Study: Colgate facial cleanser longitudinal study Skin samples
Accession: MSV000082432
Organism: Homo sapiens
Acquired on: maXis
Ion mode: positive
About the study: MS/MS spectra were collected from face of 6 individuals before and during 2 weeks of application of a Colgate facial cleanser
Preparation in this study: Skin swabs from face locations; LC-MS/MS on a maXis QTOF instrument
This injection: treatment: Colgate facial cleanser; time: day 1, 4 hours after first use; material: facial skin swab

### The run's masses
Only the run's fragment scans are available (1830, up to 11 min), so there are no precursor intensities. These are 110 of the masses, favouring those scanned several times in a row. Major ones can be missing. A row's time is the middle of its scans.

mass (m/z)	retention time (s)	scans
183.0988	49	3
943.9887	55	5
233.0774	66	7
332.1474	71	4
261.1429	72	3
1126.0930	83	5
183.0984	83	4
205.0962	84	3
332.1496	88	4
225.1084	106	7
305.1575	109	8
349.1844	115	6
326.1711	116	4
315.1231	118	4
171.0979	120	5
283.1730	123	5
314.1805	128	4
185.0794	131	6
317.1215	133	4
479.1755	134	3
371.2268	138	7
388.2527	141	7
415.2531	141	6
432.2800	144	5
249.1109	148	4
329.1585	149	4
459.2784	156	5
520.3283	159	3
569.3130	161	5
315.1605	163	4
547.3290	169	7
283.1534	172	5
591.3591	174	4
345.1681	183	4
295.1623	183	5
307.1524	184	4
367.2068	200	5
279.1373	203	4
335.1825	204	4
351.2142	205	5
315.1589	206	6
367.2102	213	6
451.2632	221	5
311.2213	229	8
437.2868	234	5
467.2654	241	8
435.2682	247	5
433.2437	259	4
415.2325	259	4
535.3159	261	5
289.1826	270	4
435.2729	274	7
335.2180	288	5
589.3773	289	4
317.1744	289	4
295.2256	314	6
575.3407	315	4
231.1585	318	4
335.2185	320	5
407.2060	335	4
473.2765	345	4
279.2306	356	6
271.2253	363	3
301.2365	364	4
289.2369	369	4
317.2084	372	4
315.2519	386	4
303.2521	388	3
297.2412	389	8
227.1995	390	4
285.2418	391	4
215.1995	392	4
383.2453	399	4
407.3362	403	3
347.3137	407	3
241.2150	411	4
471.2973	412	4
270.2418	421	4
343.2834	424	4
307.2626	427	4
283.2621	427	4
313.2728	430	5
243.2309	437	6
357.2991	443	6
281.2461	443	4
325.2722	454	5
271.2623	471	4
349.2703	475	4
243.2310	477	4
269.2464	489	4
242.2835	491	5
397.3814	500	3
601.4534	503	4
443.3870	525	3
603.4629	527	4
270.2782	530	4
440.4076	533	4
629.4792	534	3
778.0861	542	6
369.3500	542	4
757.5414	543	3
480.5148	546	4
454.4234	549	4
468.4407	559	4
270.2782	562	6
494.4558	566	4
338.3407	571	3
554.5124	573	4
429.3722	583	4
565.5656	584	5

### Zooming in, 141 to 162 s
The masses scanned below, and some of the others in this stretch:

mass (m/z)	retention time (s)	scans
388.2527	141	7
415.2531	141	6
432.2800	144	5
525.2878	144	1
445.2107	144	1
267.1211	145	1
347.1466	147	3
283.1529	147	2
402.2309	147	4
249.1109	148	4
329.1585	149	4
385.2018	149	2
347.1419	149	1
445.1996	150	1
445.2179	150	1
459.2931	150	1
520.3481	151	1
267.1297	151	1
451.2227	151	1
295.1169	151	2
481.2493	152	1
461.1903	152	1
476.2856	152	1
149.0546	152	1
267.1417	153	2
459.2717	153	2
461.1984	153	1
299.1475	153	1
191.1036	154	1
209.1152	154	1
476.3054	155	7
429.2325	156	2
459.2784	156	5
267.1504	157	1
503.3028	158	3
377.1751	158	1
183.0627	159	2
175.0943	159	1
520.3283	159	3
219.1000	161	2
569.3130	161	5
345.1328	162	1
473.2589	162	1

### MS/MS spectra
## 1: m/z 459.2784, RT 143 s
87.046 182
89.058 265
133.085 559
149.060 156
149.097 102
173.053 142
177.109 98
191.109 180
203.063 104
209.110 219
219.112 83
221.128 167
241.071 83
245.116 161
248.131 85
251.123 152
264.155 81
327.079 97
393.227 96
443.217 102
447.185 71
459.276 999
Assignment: Ion formula C20H43O11+; adduct and structure open. A better scan would help confirm this.

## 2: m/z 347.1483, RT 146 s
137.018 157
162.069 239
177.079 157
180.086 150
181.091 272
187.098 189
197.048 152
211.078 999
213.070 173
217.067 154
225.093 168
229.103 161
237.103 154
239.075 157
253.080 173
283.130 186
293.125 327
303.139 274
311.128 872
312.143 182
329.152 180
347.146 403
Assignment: Best ion formula, uncertain: C19H23O6+. A better scan would help confirm this. Much of the strong signal is not assigned to this ion.

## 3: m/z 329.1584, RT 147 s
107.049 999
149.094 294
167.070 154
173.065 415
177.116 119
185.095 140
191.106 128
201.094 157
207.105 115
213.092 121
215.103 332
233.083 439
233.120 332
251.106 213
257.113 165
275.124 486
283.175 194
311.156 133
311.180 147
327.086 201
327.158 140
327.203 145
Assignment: Best ion formula, uncertain: C16H25O7+. Much of the strong signal is not assigned to this ion.

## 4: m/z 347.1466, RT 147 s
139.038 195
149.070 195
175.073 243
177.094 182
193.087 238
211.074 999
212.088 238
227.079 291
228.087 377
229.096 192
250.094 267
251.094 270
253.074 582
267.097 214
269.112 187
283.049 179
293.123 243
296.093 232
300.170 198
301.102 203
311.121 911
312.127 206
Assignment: Best ion formula, uncertain: C19H23O6+. A better scan would help confirm this. Much of the strong signal is not assigned to this ion.

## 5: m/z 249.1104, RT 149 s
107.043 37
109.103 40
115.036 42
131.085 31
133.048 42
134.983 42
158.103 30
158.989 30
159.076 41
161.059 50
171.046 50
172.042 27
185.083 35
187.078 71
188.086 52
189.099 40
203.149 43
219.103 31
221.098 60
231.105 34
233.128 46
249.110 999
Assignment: Best ion formula, uncertain: C14H17O4+. A better scan would help confirm this.

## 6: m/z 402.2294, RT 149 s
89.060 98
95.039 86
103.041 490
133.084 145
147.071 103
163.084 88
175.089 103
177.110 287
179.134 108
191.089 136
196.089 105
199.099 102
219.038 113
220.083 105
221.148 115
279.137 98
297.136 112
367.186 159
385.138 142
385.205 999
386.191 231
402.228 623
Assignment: Precursor loses NH3 to 385.205. Small ions: 89.060 C4H9O2+.

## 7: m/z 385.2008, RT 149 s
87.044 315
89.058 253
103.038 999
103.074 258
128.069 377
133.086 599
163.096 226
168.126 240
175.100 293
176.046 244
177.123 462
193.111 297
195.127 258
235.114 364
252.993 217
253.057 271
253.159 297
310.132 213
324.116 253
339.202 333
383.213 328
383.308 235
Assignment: Precursor loses C5H8O4 to 253.159. Small ions: 103.038 C4H7O3+, 89.058 C4H9O2+, 87.044 C4H7O2+. Commonly read as 89.058 (polyethylene glycol unit), though other structures fit.

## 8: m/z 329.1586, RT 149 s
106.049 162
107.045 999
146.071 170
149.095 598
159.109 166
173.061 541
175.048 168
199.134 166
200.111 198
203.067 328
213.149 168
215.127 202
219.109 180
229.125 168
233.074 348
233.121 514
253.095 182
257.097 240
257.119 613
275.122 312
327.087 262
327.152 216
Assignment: Best ion formula, uncertain: C16H25O7+. Much of the strong signal is not assigned to this ion.

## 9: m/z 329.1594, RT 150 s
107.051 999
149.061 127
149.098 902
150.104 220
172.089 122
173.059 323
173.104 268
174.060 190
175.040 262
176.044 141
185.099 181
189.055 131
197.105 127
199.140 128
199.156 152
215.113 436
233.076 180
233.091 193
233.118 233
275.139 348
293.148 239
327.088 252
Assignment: Ion formula C16H25O7+; adduct and structure open. A better scan would help confirm this. Much of the strong signal is not assigned to this ion.

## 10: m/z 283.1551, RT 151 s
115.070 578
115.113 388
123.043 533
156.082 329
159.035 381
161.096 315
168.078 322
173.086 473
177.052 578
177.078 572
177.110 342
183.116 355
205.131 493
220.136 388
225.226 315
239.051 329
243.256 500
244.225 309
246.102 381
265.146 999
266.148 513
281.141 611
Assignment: Best ion formula, uncertain: C15H23O5+. A better scan would help confirm this.

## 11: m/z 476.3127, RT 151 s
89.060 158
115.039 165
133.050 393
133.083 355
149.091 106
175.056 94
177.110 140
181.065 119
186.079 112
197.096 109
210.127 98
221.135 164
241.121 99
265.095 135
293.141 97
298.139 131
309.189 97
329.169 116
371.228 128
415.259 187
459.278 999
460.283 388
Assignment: Small ions: 149.091 C5H13N2O3+, 115.039 C5H7O3+, 89.060 C4H9O2+. Commonly read as 89.060 (polyethylene glycol unit), though other structures fit.

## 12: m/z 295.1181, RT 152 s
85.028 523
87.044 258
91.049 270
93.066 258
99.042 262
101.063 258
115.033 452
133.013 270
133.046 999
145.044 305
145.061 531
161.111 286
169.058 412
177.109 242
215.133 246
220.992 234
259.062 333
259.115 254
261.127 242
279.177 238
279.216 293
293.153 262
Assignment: Small ions: 87.044 C4H7O2+, 85.028 C4H5O2+.

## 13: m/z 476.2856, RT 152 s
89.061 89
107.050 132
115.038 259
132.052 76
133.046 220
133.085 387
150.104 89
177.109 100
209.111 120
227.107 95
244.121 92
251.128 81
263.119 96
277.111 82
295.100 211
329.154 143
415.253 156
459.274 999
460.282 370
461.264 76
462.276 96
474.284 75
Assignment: Small ions: 107.050 C7H7O+, 89.061 C4H9O2+.

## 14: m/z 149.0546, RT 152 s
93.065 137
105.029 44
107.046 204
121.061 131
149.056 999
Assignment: Best ion formula, uncertain: C4H9N2O4+. (p = 0.68).
Assigned peaks:
- 149.056 C4H9N2O4+ (precursor)
- 121.061 C3H9N2O3+ (CO lost)
- 105.029 C2H5N2O3+ (C2H4O lost)
- 93.065 C2H9N2O2+ (C2O2 lost)

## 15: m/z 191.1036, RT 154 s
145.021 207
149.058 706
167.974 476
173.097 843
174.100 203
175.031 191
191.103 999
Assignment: Best ion formula, uncertain: C10H16NaO2+. A better scan would help confirm this.

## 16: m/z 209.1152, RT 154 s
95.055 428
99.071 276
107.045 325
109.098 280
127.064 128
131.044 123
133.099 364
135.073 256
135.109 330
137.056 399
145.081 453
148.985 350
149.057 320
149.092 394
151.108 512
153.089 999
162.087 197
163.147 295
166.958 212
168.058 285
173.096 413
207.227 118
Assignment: Ion formula C12H17O3+; adduct and structure open. A better scan would help confirm this. Much of the strong signal is not assigned to this ion.

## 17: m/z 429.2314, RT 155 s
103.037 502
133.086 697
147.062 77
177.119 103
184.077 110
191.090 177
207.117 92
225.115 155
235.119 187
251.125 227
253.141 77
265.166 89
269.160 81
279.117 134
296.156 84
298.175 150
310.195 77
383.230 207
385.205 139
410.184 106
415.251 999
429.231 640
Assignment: Best ion formula, uncertain: C18H37O11+.

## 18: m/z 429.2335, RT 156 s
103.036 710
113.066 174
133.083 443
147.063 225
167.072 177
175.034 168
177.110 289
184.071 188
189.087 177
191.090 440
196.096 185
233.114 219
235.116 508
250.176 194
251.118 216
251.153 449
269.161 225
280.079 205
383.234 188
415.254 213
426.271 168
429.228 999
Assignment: Ion formula C18H37O11+; adduct and structure open. A better scan would help confirm this. Much of the strong signal is not assigned to this ion.

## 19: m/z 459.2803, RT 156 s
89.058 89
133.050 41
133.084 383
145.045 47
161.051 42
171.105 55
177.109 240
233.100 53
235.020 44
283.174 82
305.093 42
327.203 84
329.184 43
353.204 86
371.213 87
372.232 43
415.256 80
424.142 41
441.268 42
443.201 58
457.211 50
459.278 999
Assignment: Ion formula C20H43O11+; adduct and structure open.

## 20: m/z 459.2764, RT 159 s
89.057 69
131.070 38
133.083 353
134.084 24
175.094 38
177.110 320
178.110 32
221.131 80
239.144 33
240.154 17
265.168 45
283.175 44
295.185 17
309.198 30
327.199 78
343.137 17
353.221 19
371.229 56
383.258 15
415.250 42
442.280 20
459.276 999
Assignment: Ion formula C20H43O11+; adduct and structure open. A better scan would help confirm this.

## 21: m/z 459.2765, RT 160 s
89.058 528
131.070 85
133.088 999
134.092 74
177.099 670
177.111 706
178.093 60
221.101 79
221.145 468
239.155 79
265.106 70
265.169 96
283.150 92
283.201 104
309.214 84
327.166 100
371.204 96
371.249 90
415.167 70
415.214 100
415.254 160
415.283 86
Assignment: Best ion formula, uncertain: C20H43O11+.

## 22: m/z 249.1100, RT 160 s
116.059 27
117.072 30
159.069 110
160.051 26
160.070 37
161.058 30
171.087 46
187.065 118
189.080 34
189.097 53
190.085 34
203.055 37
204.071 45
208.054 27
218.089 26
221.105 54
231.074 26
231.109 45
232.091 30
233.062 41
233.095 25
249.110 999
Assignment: Best ion formula, uncertain: C14H17O4+. A better scan would help confirm this.

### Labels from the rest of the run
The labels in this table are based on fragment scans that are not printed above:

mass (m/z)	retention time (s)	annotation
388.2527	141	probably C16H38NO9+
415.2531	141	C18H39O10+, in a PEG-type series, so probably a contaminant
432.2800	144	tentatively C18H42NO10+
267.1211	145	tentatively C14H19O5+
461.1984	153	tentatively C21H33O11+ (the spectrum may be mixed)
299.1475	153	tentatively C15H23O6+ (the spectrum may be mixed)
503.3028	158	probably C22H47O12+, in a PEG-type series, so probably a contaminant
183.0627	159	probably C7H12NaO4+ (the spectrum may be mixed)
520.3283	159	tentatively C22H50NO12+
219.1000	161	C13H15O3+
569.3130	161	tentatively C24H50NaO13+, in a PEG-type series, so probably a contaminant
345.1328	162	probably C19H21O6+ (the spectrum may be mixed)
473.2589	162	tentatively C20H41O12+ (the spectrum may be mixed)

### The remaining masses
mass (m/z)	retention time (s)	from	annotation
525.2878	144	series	probably an ethoxylated polymer, one of a series with steps of C2H4O
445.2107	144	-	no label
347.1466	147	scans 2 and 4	tentatively C19H23O6+ (the spectrum may be mixed)
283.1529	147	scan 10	tentatively C15H23O5+
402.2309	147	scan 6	no label
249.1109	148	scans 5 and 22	tentatively C14H17O4+
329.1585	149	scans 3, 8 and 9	tentatively C16H25O7+ (the spectrum may be mixed)
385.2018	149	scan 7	no label
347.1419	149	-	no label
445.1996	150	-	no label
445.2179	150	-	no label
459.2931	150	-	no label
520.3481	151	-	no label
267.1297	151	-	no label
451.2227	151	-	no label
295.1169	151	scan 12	no label
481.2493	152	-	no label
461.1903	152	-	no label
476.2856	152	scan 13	no label
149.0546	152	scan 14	tentatively C4H9N2O4+
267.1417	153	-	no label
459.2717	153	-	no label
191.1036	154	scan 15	tentatively C10H16NaO2+
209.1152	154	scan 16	probably C12H17O3+ (the spectrum may be mixed)
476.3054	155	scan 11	no label
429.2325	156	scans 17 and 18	tentatively C18H37O11+
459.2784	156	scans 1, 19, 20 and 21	probably C20H43O11+, in a PEG-type series, so probably a contaminant
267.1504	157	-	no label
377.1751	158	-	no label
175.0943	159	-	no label